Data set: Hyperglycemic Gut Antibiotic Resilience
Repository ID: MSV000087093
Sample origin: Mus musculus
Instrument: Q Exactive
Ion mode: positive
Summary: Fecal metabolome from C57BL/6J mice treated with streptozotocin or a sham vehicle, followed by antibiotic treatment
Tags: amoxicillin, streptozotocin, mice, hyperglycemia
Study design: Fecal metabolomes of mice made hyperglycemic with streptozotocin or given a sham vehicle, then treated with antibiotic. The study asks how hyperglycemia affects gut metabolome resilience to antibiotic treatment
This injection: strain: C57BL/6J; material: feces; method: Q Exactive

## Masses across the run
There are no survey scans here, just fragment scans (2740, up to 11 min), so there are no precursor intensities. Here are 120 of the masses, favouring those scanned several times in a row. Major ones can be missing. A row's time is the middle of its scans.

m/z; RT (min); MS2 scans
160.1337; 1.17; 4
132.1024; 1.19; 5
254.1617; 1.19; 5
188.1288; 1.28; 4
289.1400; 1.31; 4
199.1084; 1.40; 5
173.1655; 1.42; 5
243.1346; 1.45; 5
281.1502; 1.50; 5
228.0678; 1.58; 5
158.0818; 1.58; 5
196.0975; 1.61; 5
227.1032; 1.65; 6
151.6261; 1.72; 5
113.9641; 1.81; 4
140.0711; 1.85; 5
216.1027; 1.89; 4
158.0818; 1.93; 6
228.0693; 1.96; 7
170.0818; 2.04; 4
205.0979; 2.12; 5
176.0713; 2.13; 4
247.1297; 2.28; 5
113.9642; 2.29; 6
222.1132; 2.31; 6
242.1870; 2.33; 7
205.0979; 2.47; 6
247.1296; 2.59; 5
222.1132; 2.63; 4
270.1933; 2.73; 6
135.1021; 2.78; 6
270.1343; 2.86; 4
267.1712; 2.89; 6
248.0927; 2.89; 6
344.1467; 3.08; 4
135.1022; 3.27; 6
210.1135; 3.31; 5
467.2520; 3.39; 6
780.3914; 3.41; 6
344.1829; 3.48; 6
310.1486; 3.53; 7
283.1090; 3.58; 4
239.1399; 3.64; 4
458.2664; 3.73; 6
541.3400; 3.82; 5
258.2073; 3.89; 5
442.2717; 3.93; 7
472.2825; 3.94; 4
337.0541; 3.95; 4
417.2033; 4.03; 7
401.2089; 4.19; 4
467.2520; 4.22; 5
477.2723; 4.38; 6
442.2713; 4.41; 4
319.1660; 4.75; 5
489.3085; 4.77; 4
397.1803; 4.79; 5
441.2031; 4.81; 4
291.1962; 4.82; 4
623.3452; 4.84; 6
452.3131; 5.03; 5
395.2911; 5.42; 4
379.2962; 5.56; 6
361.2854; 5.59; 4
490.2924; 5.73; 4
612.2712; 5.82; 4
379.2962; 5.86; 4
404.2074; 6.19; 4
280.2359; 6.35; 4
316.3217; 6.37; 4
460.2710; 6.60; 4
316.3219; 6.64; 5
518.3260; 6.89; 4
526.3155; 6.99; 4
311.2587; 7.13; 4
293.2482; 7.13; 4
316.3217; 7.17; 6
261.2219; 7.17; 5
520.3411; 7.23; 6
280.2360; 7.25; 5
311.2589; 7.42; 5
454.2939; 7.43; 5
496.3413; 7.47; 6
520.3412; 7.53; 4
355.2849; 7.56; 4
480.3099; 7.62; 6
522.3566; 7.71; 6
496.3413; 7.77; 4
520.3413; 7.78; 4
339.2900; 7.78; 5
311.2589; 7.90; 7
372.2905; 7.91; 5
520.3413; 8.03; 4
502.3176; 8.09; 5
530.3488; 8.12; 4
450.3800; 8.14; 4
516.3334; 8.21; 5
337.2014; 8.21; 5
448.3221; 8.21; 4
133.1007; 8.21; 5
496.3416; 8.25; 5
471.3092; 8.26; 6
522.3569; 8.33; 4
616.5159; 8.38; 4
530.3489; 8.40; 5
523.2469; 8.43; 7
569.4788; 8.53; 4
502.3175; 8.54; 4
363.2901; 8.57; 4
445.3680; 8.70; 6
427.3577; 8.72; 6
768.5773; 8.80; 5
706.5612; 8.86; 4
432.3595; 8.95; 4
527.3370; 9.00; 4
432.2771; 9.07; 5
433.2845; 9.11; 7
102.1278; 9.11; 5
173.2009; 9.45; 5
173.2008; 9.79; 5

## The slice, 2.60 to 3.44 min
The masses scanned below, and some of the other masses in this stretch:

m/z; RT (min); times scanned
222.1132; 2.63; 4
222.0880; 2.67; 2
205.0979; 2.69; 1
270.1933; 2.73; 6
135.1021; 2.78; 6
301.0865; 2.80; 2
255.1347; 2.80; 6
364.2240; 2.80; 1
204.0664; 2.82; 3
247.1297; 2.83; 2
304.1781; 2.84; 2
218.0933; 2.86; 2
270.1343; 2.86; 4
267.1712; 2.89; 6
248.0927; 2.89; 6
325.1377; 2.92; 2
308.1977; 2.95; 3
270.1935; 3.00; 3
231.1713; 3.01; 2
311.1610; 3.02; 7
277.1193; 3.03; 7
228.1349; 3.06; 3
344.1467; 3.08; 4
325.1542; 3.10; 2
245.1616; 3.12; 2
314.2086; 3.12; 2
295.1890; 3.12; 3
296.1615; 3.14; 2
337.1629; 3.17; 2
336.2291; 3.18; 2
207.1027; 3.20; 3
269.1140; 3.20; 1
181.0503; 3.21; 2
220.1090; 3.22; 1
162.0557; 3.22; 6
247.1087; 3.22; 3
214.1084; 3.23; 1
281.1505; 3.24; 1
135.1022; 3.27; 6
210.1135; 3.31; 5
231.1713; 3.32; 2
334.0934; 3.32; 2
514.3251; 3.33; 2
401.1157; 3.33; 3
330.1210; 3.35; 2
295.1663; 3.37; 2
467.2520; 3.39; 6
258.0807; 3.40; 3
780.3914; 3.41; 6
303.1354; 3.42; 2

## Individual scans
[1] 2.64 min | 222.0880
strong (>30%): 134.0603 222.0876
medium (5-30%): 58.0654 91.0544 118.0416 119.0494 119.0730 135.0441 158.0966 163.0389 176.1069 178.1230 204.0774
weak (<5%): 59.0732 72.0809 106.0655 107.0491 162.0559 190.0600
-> Ion C10H12N3O3+, likely [M+H]+ of C10H11N3O3; structure open. Estimated probability 0.86.
Peak formulas, by exact mass:
- 58.0654 C3H8N+
- 91.0544 C7H7+
- 107.0491 C7H7O+
- 119.0494 C8H7O+
- 134.0603 C8H8NO+ (C2H4N2O2 lost)
- 135.0441 C8H7O2+ (C2H5N3O lost)
- 162.0559 C9H8NO2+ (CH4N2O lost)
- 163.0389 C9H7O3+ (CH5N3 lost)
- 204.0774 C10H10N3O2+ (H2O lost)
- 222.0876 C10H12N3O3+ (precursor)

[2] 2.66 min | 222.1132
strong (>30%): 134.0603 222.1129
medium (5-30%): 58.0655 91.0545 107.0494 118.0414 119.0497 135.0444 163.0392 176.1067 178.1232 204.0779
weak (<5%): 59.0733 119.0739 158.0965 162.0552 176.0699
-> Ion C12H16NO3+, likely [M+H]+ of C12H15NO3; structure open. Estimated probability 0.86.
Peak formulas, by exact mass:
- 58.0655 C3H8N+
- 91.0545 C7H7+
- 107.0494 C7H7O+
- 119.0497 C8H7O+
- 134.0603 C8H8NO+ (C4H8O2 lost)
- 135.0444 C8H7O2+ (C4H9NO lost)
- 158.0965 C11H12N+ (CH2O2 + H2O lost)
- 162.0552 C9H8NO2+ (C3H8O lost)
- 163.0392 C9H7O3+ (C3H9N lost)
- 176.1067 C11H14NO+ (CH2O2 lost)
- 178.1232 C11H16NO+ (CO2 lost)
- 204.0779 C12H12O3+•
- 222.1129 C12H16NO3+ (precursor)

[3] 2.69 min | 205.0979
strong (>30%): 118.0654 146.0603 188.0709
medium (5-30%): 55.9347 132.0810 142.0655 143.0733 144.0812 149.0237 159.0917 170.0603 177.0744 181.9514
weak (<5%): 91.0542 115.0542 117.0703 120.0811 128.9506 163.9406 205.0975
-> [M+H]+, C11H12N2O2, NC(Cc1c[nH]c2ccccc12)C(=O)O, Tryptophan [level 2].
Peak formulas, by exact mass:
- 91.0542 C7H7+
- 115.0542 C9H7+ (C2H6N2O2 lost)
- 118.0654 C8H8N+ (*c1c[nH]c2ccccc12)
- 132.0810 C9H10N+ (*Cc1c[nH]c2ccccc12)
- 142.0655 C10H8N+ (CH5NO2 lost)
- 144.0812 C10H10N+ (CH3NO2 lost)
- 146.0603 C9H8NO+ (C2H5NO lost)
- 159.0917 C10H11N2+ tryptophan immonium
- 170.0603 C11H8NO+ (H2O + NH3 lost)
- 188.0709 C11H10NO2+ (NH3 lost)
- 205.0975 C11H13N2O2+ (precursor)

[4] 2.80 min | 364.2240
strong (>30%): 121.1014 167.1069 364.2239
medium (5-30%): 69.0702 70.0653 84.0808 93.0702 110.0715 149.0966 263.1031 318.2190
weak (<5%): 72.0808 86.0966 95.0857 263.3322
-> Best ion formula, uncertain: C19H30N3O4+. Estimated probability 0.72.
Peak formulas, by exact mass:
- 69.0702 C5H9+
- 70.0653 C4H8N+
- 72.0808 C4H10N+
- 84.0808 C5H10N+
- 86.0966 C5H12N+
- 93.0702 C7H9+
- 95.0857 C7H11+
- 110.0715 C5H8N3+
- 121.1014 C9H13+
- 149.0966 C10H13O+
- 167.1069 C10H15O2+
- 263.1031 C13H15N2O4+
- 318.2190 C18H28N3O2+ (CH2O2 lost)
- 364.2239 C19H30N3O4+ (precursor)

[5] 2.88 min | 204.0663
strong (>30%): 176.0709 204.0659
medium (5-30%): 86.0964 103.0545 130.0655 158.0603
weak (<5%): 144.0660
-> Ion C11H10NO3+, likely [M+H]+ of C11H9NO3; structure open. Estimated probability 0.99. Class: Quinolines and derivatives.
Peak formulas, by exact mass:
- 103.0545 C8H7+
- 130.0655 C9H8N+ (C2H2O3 lost)
- 158.0603 C10H8NO+ (CH2O2 lost)
- 176.0709 C10H10NO2+ (CO lost)
- 204.0659 C11H10NO3+ (precursor)

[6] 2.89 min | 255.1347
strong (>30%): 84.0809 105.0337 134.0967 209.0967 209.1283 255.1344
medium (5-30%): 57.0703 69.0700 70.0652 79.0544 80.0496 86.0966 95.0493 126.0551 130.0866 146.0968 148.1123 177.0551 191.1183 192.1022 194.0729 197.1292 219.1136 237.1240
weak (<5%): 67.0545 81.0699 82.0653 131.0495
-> Ion C12H19N2O4+, likely [M+H]+ of C12H18N2O4; structure open. Estimated probability 0.97. Class: Carboxylic acids and derivatives.
Peak formulas, by exact mass:
- 57.0703 C4H9+
- 67.0545 C5H7+
- 69.0700 C5H9+
- 70.0652 C4H8N+
- 79.0544 C6H7+
- 80.0496 C5H6N+
- 81.0699 C6H9+
- 82.0653 C5H8N+
- 84.0809 C5H10N+
- 86.0966 C5H12N+
- 95.0493 C6H7O+
- 105.0337 C7H5O+
- 126.0551 C6H8NO2+
- 130.0866 C6H12NO2+
- 131.0495 C9H7O+
- 134.0967 C9H12N+
- 146.0968 C10H12N+
- 148.1123 C10H14N+
- 177.0551 C10H9O3+
- 191.1183 C11H15N2O+ (CH2O2 + H2O lost)
- 192.1022 C11H14NO2+ (CH5NO2 lost)
- 197.1292 C10H17N2O2+ (C2H2O2 lost)
- 209.1283 C11H17N2O2+ (CH2O2 lost)
- 219.1136 C12H15N2O2+ (2 H2O lost)
- 237.1240 C12H17N2O3+ (H2O lost)
- 255.1344 C12H19N2O4+ (precursor)

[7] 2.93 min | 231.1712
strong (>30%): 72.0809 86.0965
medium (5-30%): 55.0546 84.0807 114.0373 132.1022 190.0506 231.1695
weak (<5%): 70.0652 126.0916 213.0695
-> [M+H]+, C11H22N2O3, CCC(C)C(NC(=O)C(N)C(C)C)C(=O)O, ValylIsoleucine [level 2] Regioisomers cannot be ruled out by MS2.
Peak formulas, by exact mass:
- 55.0546 C4H7+
- 70.0652 C4H8N+
- 72.0809 C4H10N+
- 84.0807 C5H10N+
- 86.0965 C5H12N+
- 132.1022 C6H14NO2+ (C5H9NO lost)
- 231.1695 C11H23N2O3+ (precursor)

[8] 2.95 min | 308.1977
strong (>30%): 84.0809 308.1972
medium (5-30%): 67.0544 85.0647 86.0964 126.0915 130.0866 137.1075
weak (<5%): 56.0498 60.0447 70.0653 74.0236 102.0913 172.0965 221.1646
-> Composition C16H26N3O3+; not identified further. Estimated probability 1.00.
Structure candidates for C16H25N3O3 [M+H]+, most likely first:
- CC(=O)NC(CCCCn1c(C)nc2c1CCCC2)C(=O)O (in silico): 9%
- CC(=O)NC(CCCCn1ccnc1C1CCCC1)C(=O)O (in silico): 4%
- other: 87%
Peak formulas, by exact mass:
- 60.0447 C2H6NO+
- 67.0544 C5H7+
- 70.0653 C4H8N+
- 84.0809 C5H10N+
- 85.0647 C5H9O+
- 86.0964 C5H12N+
- 102.0913 C5H12NO+
- 126.0915 C7H12NO+
- 130.0866 C6H12NO2+
- 137.1075 C8H13N2+
- 221.1646 C13H21N2O+ (C3H5NO2 lost)
- 308.1972 C16H26N3O3+ (precursor)

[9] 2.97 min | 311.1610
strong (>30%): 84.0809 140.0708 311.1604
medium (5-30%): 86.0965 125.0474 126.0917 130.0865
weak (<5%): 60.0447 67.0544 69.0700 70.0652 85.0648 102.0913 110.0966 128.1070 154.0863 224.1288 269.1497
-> Ion C15H23N2O5+, likely [M+H]+ of C15H22N2O5; structure open. Estimated probability 0.98. Class: Carboxylic acids and derivatives.
Structure candidates for C15H22N2O5 [M+H]+, most likely first:
- COc1cn(CCCCC(NC(C)=O)C(=O)O)c(C)cc1=O (in silico): 7%
- CCc1c(O)c(=O)ccn1CCCCC(NC(C)=O)C(=O)O (in silico): 3%
- other: 90%
Peak formulas, by exact mass:
- 60.0447 C2H6NO+
- 67.0544 C5H7+
- 69.0700 C5H9+
- 84.0809 C5H10N+
- 85.0648 C5H9O+
- 86.0965 C5H12N+
- 110.0966 C7H12N+
- 125.0474 C6H7NO2+•
- 126.0917 C7H12NO+
- 130.0865 C6H12NO2+
- 140.0708 C7H10NO2+
- 154.0863 C8H12NO2+
- 224.1288 C12H18NO3+ (C3H5NO2 lost)
- 269.1497 C13H21N2O4+ (C2H2O lost)
- 311.1604 C15H23N2O5+ (precursor)

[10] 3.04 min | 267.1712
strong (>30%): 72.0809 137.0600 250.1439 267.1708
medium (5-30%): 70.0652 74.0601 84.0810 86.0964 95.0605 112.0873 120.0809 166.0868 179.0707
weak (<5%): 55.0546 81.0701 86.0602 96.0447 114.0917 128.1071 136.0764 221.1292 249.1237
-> Composition C14H23N2O3+; not identified further. Estimated probability 1.00. Class: Phenols.
Peak formulas, by exact mass:
- 55.0546 C4H7+
- 70.0652 C4H8N+
- 72.0809 C4H10N+
- 74.0601 C3H8NO+
- 84.0810 C5H10N+
- 86.0602 C4H8NO+
- 86.0964 C5H12N+
- 95.0605 C5H7N2+
- 96.0447 C5H6NO+
- 120.0809 C8H10N+
- 137.0600 C8H9O2+
- 166.0868 C9H12NO2+
- 179.0707 C10H11O3+ (C4H12N2 lost)
- 221.1292 C12H17N2O2+ (C2H6O lost)
- 250.1439 C14H20NO3+ (NH3 lost)
- 267.1708 C14H23N2O3+ (precursor)

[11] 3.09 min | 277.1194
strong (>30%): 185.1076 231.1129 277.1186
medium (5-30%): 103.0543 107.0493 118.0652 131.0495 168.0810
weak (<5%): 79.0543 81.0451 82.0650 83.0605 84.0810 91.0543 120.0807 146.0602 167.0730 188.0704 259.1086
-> Ion C14H17N2O4+, likely [M+H]+ of C14H16N2O4; structure open. Estimated probability 0.95. Class: Carboxylic acids and derivatives.
Structure candidates for C14H16N2O4 [M+H]+, most likely first:
- N#CCCC(NC(Cc1ccccc1)C(=O)O)C(=O)O (in silico): 9%
- 2-(1-carboxyethylamino)-3-(1H-indol-3-yl)propanoic acid, CC(NC(Cc1c[nH]c2ccccc12)C(=O)O)C(=O)O: 4%
- other: 87%
Peak formulas, by exact mass:
- 79.0543 C6H7+
- 81.0451 C4H5N2+
- 83.0605 C4H7N2+
- 84.0810 C5H10N+
- 91.0543 C7H7+
- 103.0543 C8H7+
- 107.0493 C7H7O+
- 118.0652 C8H8N+
- 120.0807 C8H10N+
- 131.0495 C9H7O+
- 168.0810 C12H10N+
- 185.1076 C12H13N2+ (C2H4O4 lost)
- 188.0704 C11H10NO2+ (C3H7NO2 lost)
- 231.1129 C13H15N2O2+ (CH2O2 lost)
- 277.1186 C14H17N2O4+ (precursor)

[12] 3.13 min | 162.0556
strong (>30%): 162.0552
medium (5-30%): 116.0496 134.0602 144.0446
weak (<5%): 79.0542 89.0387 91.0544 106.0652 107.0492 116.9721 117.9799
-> Composition C9H8NO2+; not identified further. Estimated probability 1.00. Class: Quinolines and derivatives.
Peak formulas, by exact mass:
- 79.0542 C6H7+ (C3HNO2 lost)
- 89.0387 C7H5+ (C2H3NO2 lost)
- 106.0652 C7H8N+ (C2O2 lost)
- 107.0492 C7H7O+ (C2HNO lost)
- 116.0496 C8H6N+ (CH2O2 lost)
- 134.0602 C8H8NO+ (CO lost)
- 144.0446 C9H6NO+ (H2O lost)
- 162.0552 C9H8NO2+ (precursor)

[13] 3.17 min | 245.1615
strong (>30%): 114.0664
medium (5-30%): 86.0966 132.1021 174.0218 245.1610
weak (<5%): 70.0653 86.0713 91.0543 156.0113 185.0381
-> Ion C10H21N4O3+, likely [M+H]+ of C10H20N4O3; structure open. Estimated probability 0.96. Class: Carboxylic acids and derivatives.
Structure candidates for C10H20N4O3 [M+H]+, most likely first:
- CCC(C)C(NC(=O)CN(C)C(=N)N)C(=O)O: 11%
- CC(C)CC(NC(=O)CN(C)C(=N)N)C(=O)O: 10%
- other: 79%
Peak formulas, by exact mass:
- 70.0653 C4H8N+
- 86.0713 C3H8N3+
- 86.0966 C5H12N+
- 91.0543 C7H7+
- 114.0664 C4H8N3O+
- 132.1021 C6H14NO2+
- 245.1610 C10H21N4O3+ (precursor)

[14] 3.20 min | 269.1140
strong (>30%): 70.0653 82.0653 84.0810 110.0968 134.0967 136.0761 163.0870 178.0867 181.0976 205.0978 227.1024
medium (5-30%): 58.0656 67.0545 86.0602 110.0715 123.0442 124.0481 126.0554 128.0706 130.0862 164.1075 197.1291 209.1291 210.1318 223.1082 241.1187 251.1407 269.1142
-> Ion C12H17N2O5+, likely [M+H]+ of C12H16N2O5; structure open. Estimated probability 0.75.
Peak formulas, by exact mass:
- 58.0656 C3H8N+
- 67.0545 C5H7+
- 70.0653 C4H8N+
- 82.0653 C5H8N+
- 84.0810 C5H10N+
- 86.0602 C4H8NO+
- 110.0968 C7H12N+
- 123.0442 C7H7O2+
- 126.0554 C6H8NO2+
- 128.0706 C6H10NO2+
- 130.0862 C6H12NO2+
- 134.0967 C9H12N+
- 136.0761 C8H10NO+
- 163.0870 C9H11N2O+
- 164.1075 C10H14NO+
- 178.0867 C10H12NO2+ (C2H5NO3 lost)
- 181.0976 C9H13N2O2+ (C3H4O3 lost)
- 197.1291 C10H17N2O2+ (C2O3 lost)
- 205.0978 C11H13N2O2+ (CH2O2 + H2O lost)
- 223.1082 C11H15N2O3+ (CH2O2 lost)
- 227.1024 C10H15N2O4+ (C2H2O lost)
- 241.1187 C11H17N2O4+ (CO lost)
- 269.1142 C12H17N2O5+ (precursor)

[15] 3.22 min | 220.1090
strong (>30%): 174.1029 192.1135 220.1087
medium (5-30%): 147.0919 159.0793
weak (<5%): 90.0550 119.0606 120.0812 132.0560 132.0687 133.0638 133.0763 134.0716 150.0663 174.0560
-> Ion C11H14N3O2+, likely [M+H]+ of C11H13N3O2; structure open. Estimated probability 0.99.
Peak formulas, by exact mass:
- 119.0606 C7H7N2+
- 120.0812 C8H10N+
- 132.0560 C7H6N3+ (C4H8O2 lost)
- 133.0763 C8H9N2+ (C3H5NO2 lost)
- 134.0716 C7H8N3+ (C4H6O2 lost)
- 147.0919 C9H11N2+ (C2H3NO2 lost)
- 150.0663 C7H8N3O+ (C4H6O lost)
- 174.1029 C10H12N3+ (CH2O2 lost)
- 192.1135 C10H14N3O+ (CO lost)
- 220.1087 C11H14N3O2+ (precursor)

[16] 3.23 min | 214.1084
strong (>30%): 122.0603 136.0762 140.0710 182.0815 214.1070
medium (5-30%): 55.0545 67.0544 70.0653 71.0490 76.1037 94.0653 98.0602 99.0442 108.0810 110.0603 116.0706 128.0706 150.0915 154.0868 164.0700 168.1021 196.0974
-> Composition C10H16NO4+; not identified further. Estimated probability 1.00.
Peak formulas, by exact mass:
- 55.0545 C4H7+
- 67.0544 C5H7+
- 70.0653 C4H8N+
- 71.0490 C4H7O+
- 94.0653 C6H8N+
- 98.0602 C5H8NO+
- 99.0442 C5H7O2+
- 108.0810 C7H10N+
- 110.0603 C6H8NO+
- 116.0706 C5H10NO2+ (C5H6O2 lost)
- 122.0603 C7H8NO+ (C3H8O3 lost)
- 128.0706 C6H10NO2+ (C4H6O2 lost)
- 136.0762 C8H10NO+ (C2H6O3 lost)
- 140.0710 C7H10NO2+ (C3H6O2 lost)
- 150.0915 C9H12NO+ (CH2O2 + H2O lost)
- 154.0868 C8H12NO2+ (C2H4O2 lost)
- 164.0700 C9H10NO2+
- 168.1021 C9H14NO2+ (CH2O2 lost)
- 182.0815 C9H12NO3+ (CH4O lost)
- 196.0974 C10H14NO3+ (H2O lost)
- 214.1070 C10H16NO4+ (precursor)

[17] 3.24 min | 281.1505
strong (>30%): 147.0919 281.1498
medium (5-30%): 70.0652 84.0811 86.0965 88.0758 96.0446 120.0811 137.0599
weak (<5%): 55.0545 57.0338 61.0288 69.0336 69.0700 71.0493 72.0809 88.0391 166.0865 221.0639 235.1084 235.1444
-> Best ion formula, uncertain: C14H21N2O4+. Estimated probability 0.76.
Structure candidates for C14H20N2O4 [M+H]+, most likely first:
- Cc1cc2ncn(CC(O)C(O)C(O)CO)c2cc1C (in silico): 13%
- other: 87%
Peak formulas, by exact mass:
- 57.0338 C3H5O+
- 69.0336 C4H5O+
- 69.0700 C5H9+
- 70.0652 C4H8N+
- 84.0811 C5H10N+
- 86.0965 C5H12N+
- 88.0758 C4H10NO+
- 96.0446 C5H6NO+
- 120.0811 C8H10N+
- 137.0599 C8H9O2+
- 147.0919 C9H11N2+
- 166.0865 C9H12NO2+
- 235.1084 C12H15N2O3+ (C2H6O lost)
- 235.1444 C13H19N2O2+ (CH2O2 lost)
- 281.1498 C14H21N2O4+ (precursor)

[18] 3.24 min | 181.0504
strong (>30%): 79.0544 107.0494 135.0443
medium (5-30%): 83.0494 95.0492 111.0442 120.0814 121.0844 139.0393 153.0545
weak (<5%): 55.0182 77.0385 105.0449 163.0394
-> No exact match. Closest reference: Tropic acid, O=C(O)C(CO)c1ccccc1 ([M+H-H2O]+ 149.0597), shifted by +31.9898 (+O2). That gives C9H9O4+. Reads as two more oxygens. The formula is firmer than the structure.
Peak formulas, by exact mass:
- 77.0385 C6H5+
- 79.0544 C6H7+
- 95.0492 C6H7O+ (C3H2O3 lost)
- 107.0494 C7H7O+ (C2H2O3 lost)
- 111.0442 C6H7O2+ (C3H2O2 lost)
- 135.0443 C8H7O2+ (CH2O2 lost)
- 139.0393 C7H7O3+ (C2H2O lost)
- 153.0545 C8H9O3+ (CO lost)
- 163.0394 C9H7O3+ (H2O lost)

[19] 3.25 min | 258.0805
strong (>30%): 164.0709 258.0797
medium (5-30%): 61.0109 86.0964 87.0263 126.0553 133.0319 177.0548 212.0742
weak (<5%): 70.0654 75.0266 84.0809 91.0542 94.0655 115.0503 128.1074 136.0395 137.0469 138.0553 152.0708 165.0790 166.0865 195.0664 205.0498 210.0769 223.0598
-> Ion C11H16NO4S+, likely [M+H]+ of C11H15NO4S; structure open. Estimated probability 0.96. Class: Carboxylic acids and derivatives.
Structure candidates for C11H15NO4S [M+H]+, most likely first:
- CSCCC(C(=O)O)n1ccc(=O)c(O)c1C: 18%
- CSCCC(C(=O)O)n1c(C)cc(O)cc1=O: 7%
- CSCCC(Nc1cc(O)cc(O)c1)C(=O)O (in silico): 4%
- other: 71%
Peak formulas, by exact mass:
- 61.0109 C2H5S+
- 70.0654 C4H8N+
- 84.0809 C5H10N+
- 86.0964 C5H12N+
- 87.0263 C4H7S+
- 91.0542 C7H7+
- 94.0655 C6H8N+
- 126.0553 C6H8NO2+
- 128.1074 C7H14NO+
- 133.0319 C5H9O2S+
- 136.0395 C7H6NO2+
- 138.0553 C7H8NO2+
- 152.0708 C8H10NO2+
- 164.0709 C9H10NO2+ (C2H6O2S lost)
- 177.0548 C10H9O3+
- 195.0664 C10H11O4+ (CH5NS lost)
- 210.0769 C10H12NO4+ (CH4S lost)
- 212.0742 C10H14NO2S+ (CH2O2 lost)
- 258.0797 C11H16NO4S+ (precursor)

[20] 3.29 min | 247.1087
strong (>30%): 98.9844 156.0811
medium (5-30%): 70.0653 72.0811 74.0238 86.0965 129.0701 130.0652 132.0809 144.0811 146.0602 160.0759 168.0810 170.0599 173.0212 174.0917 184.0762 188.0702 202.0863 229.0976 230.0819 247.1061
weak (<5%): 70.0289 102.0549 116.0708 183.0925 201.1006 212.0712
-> Ion C13H15N2O3+, likely [M+H]+ of C13H14N2O3; structure open. Estimated probability 0.96.
Structure candidates for C13H14N2O3 [M+H]+, most likely first:
- O=C(O)C1Cc2c([nH]c3ccccc23)C(CO)N1: 30%
- N-Acetyltryptophan, CC(=O)NC(Cc1c[nH]c2ccccc12)C(=O)O: 4%
- other: 66%
Peak formulas, by exact mass:
- 70.0653 C4H8N+
- 72.0811 C4H10N+
- 74.0238 C2H4NO2+
- 116.0708 C5H10NO2+
- 129.0701 C10H9+
- 130.0652 C9H8N+
- 132.0809 C9H10N+
- 144.0811 C10H10N+
- 146.0602 C9H8NO+
- 156.0811 C11H10N+ (C2H5NO3 lost)
- 160.0759 C10H10NO+ (C3H5NO2 lost)
- 168.0810 C12H10N+ (CH5NO3 lost)
- 170.0599 C11H8NO+ (C2H7NO2 lost)
- 174.0917 C11H12NO+ (C2H3NO2 lost)
- 184.0762 C12H10NO+ (CH5NO2 lost)
- 188.0702 C11H10NO2+ (C2H5NO lost)
- 202.0863 C12H12NO2+ (CH3NO lost)
- 229.0976 C13H13N2O2+ (H2O lost)
- 230.0819 C13H12NO3+ (NH3 lost)
- 247.1061 C13H15N2O3+ (precursor)

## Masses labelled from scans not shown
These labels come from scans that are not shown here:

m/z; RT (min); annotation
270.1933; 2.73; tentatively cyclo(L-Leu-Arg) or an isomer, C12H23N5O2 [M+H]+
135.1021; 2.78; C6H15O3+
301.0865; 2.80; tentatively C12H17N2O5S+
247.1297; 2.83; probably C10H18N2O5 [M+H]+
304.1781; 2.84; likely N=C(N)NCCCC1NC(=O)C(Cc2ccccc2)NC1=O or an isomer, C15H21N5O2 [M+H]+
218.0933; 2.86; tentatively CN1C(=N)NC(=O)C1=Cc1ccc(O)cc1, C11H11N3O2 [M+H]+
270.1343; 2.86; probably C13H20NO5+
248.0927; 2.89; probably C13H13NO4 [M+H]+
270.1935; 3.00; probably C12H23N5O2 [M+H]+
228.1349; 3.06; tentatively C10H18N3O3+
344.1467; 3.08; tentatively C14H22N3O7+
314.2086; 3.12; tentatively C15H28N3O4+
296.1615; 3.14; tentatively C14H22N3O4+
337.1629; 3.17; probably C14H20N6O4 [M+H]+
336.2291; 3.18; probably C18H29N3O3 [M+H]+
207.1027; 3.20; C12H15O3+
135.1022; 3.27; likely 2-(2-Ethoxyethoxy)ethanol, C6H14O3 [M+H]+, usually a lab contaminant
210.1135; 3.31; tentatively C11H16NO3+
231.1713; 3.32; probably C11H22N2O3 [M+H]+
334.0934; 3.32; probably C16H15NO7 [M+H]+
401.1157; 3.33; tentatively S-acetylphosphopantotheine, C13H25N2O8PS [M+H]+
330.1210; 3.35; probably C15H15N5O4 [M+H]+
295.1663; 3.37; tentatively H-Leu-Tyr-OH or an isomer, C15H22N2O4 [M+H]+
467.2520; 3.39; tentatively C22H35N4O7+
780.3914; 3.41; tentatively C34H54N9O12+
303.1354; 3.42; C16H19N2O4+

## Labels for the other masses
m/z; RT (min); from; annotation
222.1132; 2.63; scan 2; probably C12H15NO3 [M+H]+
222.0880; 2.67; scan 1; probably C10H11N3O3 [M+H]+
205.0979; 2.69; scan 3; putatively Tryptophan, C11H12N2O2 [M+H]+
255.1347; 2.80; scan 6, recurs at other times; probably C12H18N2O4 [M+H]+ (perhaps background, or a peak's tail)
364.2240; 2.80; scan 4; tentatively C19H30N3O4+
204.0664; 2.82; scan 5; probably C11H9NO3 [M+H]+
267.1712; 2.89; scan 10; C14H23N2O3+
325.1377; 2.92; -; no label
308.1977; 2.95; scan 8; C16H26N3O3+
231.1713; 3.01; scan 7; putatively ValylIsoleucine or an isomer, C11H22N2O3 [M+H]+
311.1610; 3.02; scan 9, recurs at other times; probably C15H22N2O5 [M+H]+ (perhaps background, or a peak's tail)
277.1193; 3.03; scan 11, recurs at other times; probably C14H16N2O4 [M+H]+ (perhaps background, or a peak's tail)
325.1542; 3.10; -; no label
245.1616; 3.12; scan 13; probably C10H20N4O3 [M+H]+
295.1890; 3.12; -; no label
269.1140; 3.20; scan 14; probably C12H16N2O5 [M+H]+
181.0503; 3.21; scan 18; C9H9O4+
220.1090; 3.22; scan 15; probably C11H13N3O2 [M+H]+
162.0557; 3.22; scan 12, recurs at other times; C9H8NO2+ (perhaps background, or a peak's tail)
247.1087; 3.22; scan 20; probably C13H14N2O3 [M+H]+
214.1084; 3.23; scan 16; C10H16NO4+
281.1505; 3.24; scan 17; tentatively C14H21N2O4+
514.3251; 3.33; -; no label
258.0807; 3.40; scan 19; probably C11H15NO4S [M+H]+